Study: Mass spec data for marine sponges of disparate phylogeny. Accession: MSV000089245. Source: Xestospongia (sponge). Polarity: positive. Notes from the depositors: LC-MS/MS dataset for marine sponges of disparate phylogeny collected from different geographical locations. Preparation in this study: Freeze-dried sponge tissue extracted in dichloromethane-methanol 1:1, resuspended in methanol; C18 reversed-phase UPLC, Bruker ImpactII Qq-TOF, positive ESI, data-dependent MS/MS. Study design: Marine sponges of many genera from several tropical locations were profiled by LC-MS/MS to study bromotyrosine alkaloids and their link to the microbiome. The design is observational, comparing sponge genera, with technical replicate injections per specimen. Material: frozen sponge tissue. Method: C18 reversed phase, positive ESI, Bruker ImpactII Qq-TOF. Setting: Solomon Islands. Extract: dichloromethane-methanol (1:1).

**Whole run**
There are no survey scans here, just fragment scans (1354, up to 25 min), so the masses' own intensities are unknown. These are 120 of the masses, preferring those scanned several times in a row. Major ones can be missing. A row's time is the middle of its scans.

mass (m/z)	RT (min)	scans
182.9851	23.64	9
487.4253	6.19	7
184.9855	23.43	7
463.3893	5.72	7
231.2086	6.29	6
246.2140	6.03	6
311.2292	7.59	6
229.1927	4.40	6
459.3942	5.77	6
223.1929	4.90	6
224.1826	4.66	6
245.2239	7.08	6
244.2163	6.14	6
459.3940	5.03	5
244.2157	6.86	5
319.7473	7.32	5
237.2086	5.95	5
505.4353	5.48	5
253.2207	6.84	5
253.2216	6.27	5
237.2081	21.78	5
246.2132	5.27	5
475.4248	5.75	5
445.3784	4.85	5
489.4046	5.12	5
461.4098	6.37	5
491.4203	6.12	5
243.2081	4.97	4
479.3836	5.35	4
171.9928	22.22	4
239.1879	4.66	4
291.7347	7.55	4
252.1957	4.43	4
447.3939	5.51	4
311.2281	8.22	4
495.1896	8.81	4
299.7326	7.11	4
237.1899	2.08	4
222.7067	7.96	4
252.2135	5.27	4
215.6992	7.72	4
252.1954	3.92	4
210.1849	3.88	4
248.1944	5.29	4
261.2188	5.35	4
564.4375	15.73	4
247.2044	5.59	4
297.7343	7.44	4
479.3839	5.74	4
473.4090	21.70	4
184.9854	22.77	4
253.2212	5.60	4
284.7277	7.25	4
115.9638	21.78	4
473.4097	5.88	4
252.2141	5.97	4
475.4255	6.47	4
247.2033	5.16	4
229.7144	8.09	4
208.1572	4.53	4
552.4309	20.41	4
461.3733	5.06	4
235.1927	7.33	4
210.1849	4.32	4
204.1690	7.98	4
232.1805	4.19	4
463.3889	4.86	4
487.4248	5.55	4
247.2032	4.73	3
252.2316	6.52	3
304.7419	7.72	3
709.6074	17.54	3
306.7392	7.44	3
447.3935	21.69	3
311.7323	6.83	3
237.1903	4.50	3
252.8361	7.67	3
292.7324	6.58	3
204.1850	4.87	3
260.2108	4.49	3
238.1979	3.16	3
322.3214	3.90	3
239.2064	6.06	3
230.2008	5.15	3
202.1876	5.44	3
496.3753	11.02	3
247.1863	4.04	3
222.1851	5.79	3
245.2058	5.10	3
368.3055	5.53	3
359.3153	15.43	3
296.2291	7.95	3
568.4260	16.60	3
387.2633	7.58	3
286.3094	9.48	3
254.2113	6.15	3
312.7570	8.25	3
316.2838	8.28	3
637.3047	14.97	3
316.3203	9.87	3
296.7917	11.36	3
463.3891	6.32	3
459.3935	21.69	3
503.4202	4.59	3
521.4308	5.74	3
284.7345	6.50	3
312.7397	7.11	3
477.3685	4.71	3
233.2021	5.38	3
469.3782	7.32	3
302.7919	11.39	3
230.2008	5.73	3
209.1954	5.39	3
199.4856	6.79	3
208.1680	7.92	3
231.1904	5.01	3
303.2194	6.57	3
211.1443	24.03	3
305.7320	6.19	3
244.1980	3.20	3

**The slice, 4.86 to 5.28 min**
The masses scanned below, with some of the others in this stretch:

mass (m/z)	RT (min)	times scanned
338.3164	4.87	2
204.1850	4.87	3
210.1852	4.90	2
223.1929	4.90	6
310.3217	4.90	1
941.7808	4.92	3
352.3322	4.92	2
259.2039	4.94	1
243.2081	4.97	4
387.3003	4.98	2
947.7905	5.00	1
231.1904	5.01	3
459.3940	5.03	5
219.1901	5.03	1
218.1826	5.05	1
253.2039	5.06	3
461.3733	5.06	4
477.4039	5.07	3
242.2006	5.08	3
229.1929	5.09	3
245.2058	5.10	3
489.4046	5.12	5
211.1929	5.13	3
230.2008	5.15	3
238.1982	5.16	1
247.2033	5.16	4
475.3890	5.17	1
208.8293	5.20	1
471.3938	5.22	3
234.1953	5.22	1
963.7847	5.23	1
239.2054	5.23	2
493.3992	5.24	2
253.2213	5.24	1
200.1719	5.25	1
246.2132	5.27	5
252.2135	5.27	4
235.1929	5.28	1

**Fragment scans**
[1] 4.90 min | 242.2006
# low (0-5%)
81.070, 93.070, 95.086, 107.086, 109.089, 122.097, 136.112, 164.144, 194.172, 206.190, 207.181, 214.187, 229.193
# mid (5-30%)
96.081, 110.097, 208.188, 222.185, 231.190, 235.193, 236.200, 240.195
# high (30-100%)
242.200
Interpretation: No confident formula. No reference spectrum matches.

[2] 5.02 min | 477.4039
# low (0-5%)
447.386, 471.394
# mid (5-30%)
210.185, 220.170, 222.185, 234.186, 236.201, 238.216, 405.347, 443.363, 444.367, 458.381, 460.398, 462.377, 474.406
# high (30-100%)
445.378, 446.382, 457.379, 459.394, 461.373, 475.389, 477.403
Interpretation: The ion is C29H53N2O3+. Confidence 1.00.
Assigned peaks: m/z 210.185 C13H24NO+; m/z 220.170 C14H22NO+; m/z 222.185 C14H24NO+; m/z 234.186 C15H24NO+; m/z 236.201 C15H26NO+; m/z 238.216 C15H28NO+; m/z 405.347 C25H45N2O2+; m/z 443.363 C28H47N2O2+; m/z 445.378 C28H49N2O2+; m/z 459.394 C29H51N2O2+; m/z 461.373 C28H49N2O3+; m/z 477.403 C29H53N2O3+ precursor

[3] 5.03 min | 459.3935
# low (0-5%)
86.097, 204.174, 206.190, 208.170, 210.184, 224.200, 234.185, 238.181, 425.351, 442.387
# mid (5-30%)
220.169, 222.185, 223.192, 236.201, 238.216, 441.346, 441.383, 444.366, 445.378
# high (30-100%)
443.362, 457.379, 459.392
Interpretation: The ion is C29H51N2O2+. Confidence 0.98.
Assigned peaks: m/z 204.174 C14H22N+; m/z 206.190 C14H24N+; m/z 210.184 C13H24NO+; m/z 220.169 C14H22NO+; m/z 222.185 C14H24NO+; m/z 224.200 C14H26NO+; m/z 234.185 C15H24NO+; m/z 236.201 C15H26NO+; m/z 238.181 C14H24NO2+; m/z 238.216 C15H28NO+; m/z 441.383 C29H49N2O+; m/z 443.362 C28H47N2O2+; m/z 445.378 C28H49N2O2+; m/z 459.392 C29H51N2O2+ precursor

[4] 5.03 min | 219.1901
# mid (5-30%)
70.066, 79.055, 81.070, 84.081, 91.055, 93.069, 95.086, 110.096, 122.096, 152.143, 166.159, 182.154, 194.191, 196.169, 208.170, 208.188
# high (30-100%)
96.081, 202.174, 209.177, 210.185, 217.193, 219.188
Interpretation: No confident formula. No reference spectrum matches.

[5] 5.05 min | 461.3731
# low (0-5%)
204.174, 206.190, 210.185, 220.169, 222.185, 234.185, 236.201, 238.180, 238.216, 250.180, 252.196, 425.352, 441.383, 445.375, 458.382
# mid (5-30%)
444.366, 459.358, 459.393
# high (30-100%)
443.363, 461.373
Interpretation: Best ion formula, uncertain: C28H49N2O3+. Confidence 0.82.
Assigned peaks: m/z 204.174 C14H22N+; m/z 206.190 C14H24N+; m/z 220.169 C14H22NO+; m/z 222.185 C14H24NO+; m/z 236.201 C15H26NO+; m/z 443.363 C28H47N2O2+; m/z 461.373 C28H49N2O3+ precursor

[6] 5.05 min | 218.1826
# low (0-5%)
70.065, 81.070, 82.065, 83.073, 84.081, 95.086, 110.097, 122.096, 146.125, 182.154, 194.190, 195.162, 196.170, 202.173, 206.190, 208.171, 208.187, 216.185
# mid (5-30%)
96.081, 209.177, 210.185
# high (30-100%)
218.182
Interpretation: No confident formula. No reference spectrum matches.

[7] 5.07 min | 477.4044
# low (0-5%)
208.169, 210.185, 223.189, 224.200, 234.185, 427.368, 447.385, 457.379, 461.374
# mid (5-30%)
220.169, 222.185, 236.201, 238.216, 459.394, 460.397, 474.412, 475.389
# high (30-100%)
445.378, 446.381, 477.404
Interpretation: C29H53N2O3+; most likely C29H52N2O3 as [M+H]+. No structure assigned. Confidence 0.98.
Assigned peaks: m/z 220.169 C14H22NO+; m/z 222.185 C14H24NO+; m/z 236.201 C15H26NO+; m/z 238.216 C15H28NO+; m/z 427.368 C28H47N2O+; m/z 445.378 C28H49N2O2+; m/z 459.394 C29H51N2O2+; m/z 477.404 C29H53N2O3+ precursor

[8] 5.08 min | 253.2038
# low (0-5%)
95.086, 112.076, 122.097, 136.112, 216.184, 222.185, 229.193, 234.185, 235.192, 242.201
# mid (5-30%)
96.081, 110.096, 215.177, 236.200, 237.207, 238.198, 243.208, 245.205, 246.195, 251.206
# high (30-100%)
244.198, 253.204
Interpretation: Neutral losses: H2O to 235.192. By mass alone: 136.112 C9H14N+, 122.097 C8H12N+, 110.096 C7H12N+, 96.081 C6H10N+. No confident formula. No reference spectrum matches.

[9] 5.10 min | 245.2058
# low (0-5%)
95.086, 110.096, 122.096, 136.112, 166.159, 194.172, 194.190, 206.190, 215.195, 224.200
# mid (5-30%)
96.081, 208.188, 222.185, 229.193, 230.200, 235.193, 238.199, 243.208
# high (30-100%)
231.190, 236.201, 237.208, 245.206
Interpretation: No confident formula. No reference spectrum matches.

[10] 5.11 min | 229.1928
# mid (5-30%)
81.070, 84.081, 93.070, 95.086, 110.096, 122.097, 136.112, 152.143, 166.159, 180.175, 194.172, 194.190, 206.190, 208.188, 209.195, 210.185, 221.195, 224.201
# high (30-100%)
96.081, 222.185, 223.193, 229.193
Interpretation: By mass alone: 166.159 C11H20N+, 152.143 C10H18N+, 110.096 C7H12N+, 96.081 C6H10N+, 95.086 C7H11+, 93.070 C7H9+, 84.081 C5H10N+, 81.070 C6H9+. No confident formula. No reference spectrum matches.

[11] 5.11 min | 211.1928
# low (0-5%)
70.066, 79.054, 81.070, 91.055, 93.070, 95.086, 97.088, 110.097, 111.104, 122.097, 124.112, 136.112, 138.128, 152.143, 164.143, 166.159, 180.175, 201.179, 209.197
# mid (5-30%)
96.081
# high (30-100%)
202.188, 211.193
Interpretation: By mass alone: 110.097 C7H12N+, 96.081 C6H10N+. No confident formula. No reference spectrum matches.

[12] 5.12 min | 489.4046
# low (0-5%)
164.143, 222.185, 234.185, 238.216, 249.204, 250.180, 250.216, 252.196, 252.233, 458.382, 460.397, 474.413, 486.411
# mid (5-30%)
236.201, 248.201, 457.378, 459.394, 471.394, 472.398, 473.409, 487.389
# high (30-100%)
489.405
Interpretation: C30H53N2O3+; most likely C30H52N2O3 as [M+H]+. No structure assigned. Confidence 0.87.
Assigned peaks: m/z 164.143 C11H18N+; m/z 222.185 C14H24NO+; m/z 234.185 C15H24NO+; m/z 236.201 C15H26NO+; m/z 238.216 C15H28NO+; m/z 248.201 C16H26NO+; m/z 250.180 C15H24NO2+; m/z 250.216 C16H28NO+; m/z 252.196 C15H26NO2+; m/z 252.233 C16H30NO+; m/z 457.378 C29H49N2O2+; m/z 459.394 C29H51N2O2+; m/z 471.394 C30H51N2O2+; m/z 489.405 C30H53N2O3+ precursor

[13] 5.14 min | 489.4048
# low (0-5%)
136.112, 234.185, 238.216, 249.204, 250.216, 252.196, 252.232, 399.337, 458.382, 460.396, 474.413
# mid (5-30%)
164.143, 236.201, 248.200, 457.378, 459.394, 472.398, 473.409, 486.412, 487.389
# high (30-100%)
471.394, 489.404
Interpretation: C30H53N2O3+; most likely C30H52N2O3 as [M+H]+. No structure assigned. Confidence 0.94.
Assigned peaks: m/z 136.112 C9H14N+; m/z 164.143 C11H18N+; m/z 234.185 C15H24NO+; m/z 236.201 C15H26NO+; m/z 238.216 C15H28NO+; m/z 248.200 C16H26NO+; m/z 250.216 C16H28NO+; m/z 252.196 C15H26NO2+; m/z 252.232 C16H30NO+; m/z 399.337 C26H43N2O+; m/z 457.378 C29H49N2O2+; m/z 459.394 C29H51N2O2+; m/z 471.394 C30H51N2O2+; m/z 489.404 C30H53N2O3+ precursor

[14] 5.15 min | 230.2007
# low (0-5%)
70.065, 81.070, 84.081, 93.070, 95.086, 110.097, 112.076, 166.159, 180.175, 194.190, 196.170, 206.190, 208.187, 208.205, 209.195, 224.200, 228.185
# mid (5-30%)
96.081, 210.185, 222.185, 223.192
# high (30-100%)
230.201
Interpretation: No confident formula. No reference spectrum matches.

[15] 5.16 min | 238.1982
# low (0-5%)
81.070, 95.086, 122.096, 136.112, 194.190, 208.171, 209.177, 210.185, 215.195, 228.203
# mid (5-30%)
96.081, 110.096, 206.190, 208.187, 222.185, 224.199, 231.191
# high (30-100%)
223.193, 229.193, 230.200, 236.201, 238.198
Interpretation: No confident formula. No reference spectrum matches.

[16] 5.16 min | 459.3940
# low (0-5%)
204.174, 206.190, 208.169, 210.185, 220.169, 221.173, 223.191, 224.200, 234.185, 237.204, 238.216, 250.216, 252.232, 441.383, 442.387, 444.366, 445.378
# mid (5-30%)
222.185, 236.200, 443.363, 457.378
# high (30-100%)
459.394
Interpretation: Comes out with scan 7, and the two masses fit one molecule, C29H52N2O3, as [M+H]+ there and [M+H-H2O]+ here. That would make the ion C29H51N2O2+.
Assigned peaks: m/z 204.174 C14H22N+; m/z 206.190 C14H24N+; m/z 208.169 C13H22NO+; m/z 210.185 C13H24NO+; m/z 220.169 C14H22NO+; m/z 222.185 C14H24NO+; m/z 224.200 C14H26NO+; m/z 234.185 C15H24NO+; m/z 236.200 C15H26NO+; m/z 238.216 C15H28NO+; m/z 250.216 C16H28NO+; m/z 252.232 C16H30NO+; m/z 441.383 C29H49N2O+; m/z 443.363 C28H47N2O2+; m/z 445.378 C28H49N2O2+; m/z 459.394 C29H51N2O2+ precursor

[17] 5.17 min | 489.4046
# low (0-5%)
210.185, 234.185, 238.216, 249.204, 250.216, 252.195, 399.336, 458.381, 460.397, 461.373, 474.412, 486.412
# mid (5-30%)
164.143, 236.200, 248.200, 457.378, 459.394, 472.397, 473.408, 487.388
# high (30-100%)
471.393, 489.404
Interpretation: C30H53N2O3+; most likely C30H52N2O3 as [M+H]+. No structure assigned. Confidence 0.87.
Assigned peaks: m/z 164.143 C11H18N+; m/z 234.185 C15H24NO+; m/z 236.200 C15H26NO+; m/z 238.216 C15H28NO+; m/z 248.200 C16H26NO+; m/z 250.216 C16H28NO+; m/z 252.195 C15H26NO2+; m/z 399.336 C26H43N2O+; m/z 457.378 C29H49N2O2+; m/z 459.394 C29H51N2O2+; m/z 471.393 C30H51N2O2+; m/z 489.404 C30H53N2O3+ precursor

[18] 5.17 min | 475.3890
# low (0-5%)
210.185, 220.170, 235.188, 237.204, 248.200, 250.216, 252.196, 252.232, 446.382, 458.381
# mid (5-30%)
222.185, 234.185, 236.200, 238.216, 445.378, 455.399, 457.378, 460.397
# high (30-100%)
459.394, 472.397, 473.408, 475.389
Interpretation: Best ion formula, uncertain: C29H51N2O3+. Another ion of the same compound would help confirm this.

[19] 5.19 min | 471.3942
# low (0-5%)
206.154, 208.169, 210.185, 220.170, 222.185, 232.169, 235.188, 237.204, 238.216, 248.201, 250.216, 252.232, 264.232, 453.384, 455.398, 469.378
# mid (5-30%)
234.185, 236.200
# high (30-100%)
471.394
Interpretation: The ion is C30H51N2O2+. Confidence 0.94. Class: Quinolizidines.
Assigned peaks: m/z 206.154 C13H20NO+; m/z 208.169 C13H22NO+; m/z 210.185 C13H24NO+; m/z 220.170 C14H22NO+; m/z 222.185 C14H24NO+; m/z 232.169 C15H22NO+; m/z 234.185 C15H24NO+; m/z 236.200 C15H26NO+; m/z 238.216 C15H28NO+; m/z 248.201 C16H26NO+; m/z 250.216 C16H28NO+; m/z 252.232 C16H30NO+; m/z 264.232 C17H30NO+; m/z 453.384 C30H49N2O+; m/z 471.394 C30H51N2O2+ precursor

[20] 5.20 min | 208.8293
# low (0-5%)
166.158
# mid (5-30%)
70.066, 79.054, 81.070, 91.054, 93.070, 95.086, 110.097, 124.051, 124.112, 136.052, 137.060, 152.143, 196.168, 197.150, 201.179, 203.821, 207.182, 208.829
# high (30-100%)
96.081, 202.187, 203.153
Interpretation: No confident formula. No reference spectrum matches.

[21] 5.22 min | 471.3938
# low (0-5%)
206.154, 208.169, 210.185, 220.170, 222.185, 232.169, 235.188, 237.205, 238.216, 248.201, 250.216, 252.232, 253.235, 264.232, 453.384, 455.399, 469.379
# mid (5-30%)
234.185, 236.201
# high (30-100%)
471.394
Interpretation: The ion is C30H51N2O2+. Confidence 0.94.
Assigned peaks: m/z 206.154 C13H20NO+; m/z 208.169 C13H22NO+; m/z 210.185 C13H24NO+; m/z 220.170 C14H22NO+; m/z 222.185 C14H24NO+; m/z 232.169 C15H22NO+; m/z 234.185 C15H24NO+; m/z 236.201 C15H26NO+; m/z 238.216 C15H28NO+; m/z 248.201 C16H26NO+; m/z 250.216 C16H28NO+; m/z 252.232 C16H30NO+; m/z 264.232 C17H30NO+; m/z 453.384 C30H49N2O+; m/z 471.394 C30H51N2O2+ precursor

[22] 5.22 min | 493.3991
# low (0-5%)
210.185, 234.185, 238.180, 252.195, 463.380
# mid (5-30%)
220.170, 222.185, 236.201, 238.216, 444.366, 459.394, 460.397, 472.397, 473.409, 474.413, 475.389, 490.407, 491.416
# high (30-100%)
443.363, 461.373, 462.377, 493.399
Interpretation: C29H53N2O4+; most likely C29H52N2O4 as [M+H]+. No structure assigned. Confidence 0.95.
Assigned peaks: m/z 220.170 C14H22NO+; m/z 222.185 C14H24NO+; m/z 236.201 C15H26NO+; m/z 238.180 C14H24NO2+; m/z 238.216 C15H28NO+; m/z 252.195 C15H26NO2+; m/z 443.363 C28H47N2O2+; m/z 461.373 C28H49N2O3+; m/z 475.389 C29H51N2O3+; m/z 493.399 C29H53N2O4+ precursor

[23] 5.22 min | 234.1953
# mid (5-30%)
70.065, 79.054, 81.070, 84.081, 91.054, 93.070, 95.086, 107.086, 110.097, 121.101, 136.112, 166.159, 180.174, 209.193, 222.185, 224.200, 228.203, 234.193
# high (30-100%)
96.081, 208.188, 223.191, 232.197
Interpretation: By mass alone: 166.159 C11H20N+, 136.112 C9H14N+, 121.101 C9H13+, 110.097 C7H12N+, 107.086 C8H11+, 96.081 C6H10N+, 95.086 C7H11+, 93.070 C7H9+, 91.054 C7H7+, 84.081 C5H10N+, 81.070 C6H9+, 79.054 C6H7+, 70.065 C4H8N+. No confident formula. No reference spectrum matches.

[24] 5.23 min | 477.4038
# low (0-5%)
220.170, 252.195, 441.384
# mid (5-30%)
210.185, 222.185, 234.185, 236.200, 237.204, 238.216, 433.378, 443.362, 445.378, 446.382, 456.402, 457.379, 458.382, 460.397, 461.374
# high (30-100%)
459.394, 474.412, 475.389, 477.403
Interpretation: C29H53N2O3+; most likely C29H52N2O3 as [M+H]+. No structure assigned.

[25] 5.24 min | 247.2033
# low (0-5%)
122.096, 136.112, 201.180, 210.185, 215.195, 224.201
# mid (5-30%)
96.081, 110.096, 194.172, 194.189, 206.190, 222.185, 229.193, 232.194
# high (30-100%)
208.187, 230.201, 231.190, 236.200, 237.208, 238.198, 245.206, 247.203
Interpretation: Neutral losses: H2O to 229.193. No confident formula. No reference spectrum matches.

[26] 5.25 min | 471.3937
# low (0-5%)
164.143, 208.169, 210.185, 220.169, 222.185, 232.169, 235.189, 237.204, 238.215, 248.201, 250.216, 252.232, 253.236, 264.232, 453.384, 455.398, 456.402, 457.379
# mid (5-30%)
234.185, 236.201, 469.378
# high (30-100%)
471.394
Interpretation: The ion is C30H51N2O2+. Confidence 0.94. Class: Quinolizidines.
Assigned peaks: m/z 164.143 C11H18N+; m/z 208.169 C13H22NO+; m/z 210.185 C13H24NO+; m/z 220.169 C14H22NO+; m/z 222.185 C14H24NO+; m/z 232.169 C15H22NO+; m/z 234.185 C15H24NO+; m/z 236.201 C15H26NO+; m/z 238.215 C15H28NO+; m/z 248.201 C16H26NO+; m/z 250.216 C16H28NO+; m/z 252.232 C16H30NO+; m/z 264.232 C17H30NO+; m/z 453.384 C30H49N2O+; m/z 457.379 C29H49N2O2+; m/z 471.394 C30H51N2O2+ precursor

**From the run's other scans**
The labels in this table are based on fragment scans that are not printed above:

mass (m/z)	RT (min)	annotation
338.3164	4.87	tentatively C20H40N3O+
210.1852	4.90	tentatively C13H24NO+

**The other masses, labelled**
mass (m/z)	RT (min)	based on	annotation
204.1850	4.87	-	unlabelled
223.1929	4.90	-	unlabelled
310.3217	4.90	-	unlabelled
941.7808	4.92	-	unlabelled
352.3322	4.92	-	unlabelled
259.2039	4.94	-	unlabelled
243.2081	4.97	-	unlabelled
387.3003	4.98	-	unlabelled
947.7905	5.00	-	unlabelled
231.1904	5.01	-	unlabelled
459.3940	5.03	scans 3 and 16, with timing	probably [M+H-H2O]+ of the molecule that gives 477.4039 (C29H52N2O3)
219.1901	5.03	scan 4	unlabelled
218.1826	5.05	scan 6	unlabelled
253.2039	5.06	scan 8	unlabelled
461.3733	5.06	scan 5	tentatively C28H49N2O3+
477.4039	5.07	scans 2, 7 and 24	probably C29H52N2O3 [M+H]+
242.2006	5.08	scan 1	unlabelled
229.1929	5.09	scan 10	unlabelled
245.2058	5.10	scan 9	unlabelled
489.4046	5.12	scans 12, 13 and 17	probably C30H52N2O3 [M+H]+
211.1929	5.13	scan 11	unlabelled
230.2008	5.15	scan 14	unlabelled
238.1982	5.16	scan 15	unlabelled
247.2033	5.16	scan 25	unlabelled
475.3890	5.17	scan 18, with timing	probably [M+H-H2O]+ of the molecule that gives 493.3992 (C29H52N2O4)
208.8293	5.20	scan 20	unlabelled
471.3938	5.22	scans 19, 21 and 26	C30H51N2O2+
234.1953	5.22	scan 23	unlabelled
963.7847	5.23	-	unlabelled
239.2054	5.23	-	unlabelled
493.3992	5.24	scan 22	probably C29H52N2O4 [M+H]+
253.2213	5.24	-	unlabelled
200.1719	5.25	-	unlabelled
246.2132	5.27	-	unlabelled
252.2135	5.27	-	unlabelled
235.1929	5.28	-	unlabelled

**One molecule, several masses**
- At 5.07 min, 2 masses probably come from one molecule, C29H52N2O3: 477.4039 [M+H]+ and 459.3940 [M+H-H2O]+.
- At 5.24 min, 2 masses probably come from one molecule, C29H52N2O4: 493.3992 [M+H]+ and 475.3890 [M+H-H2O]+.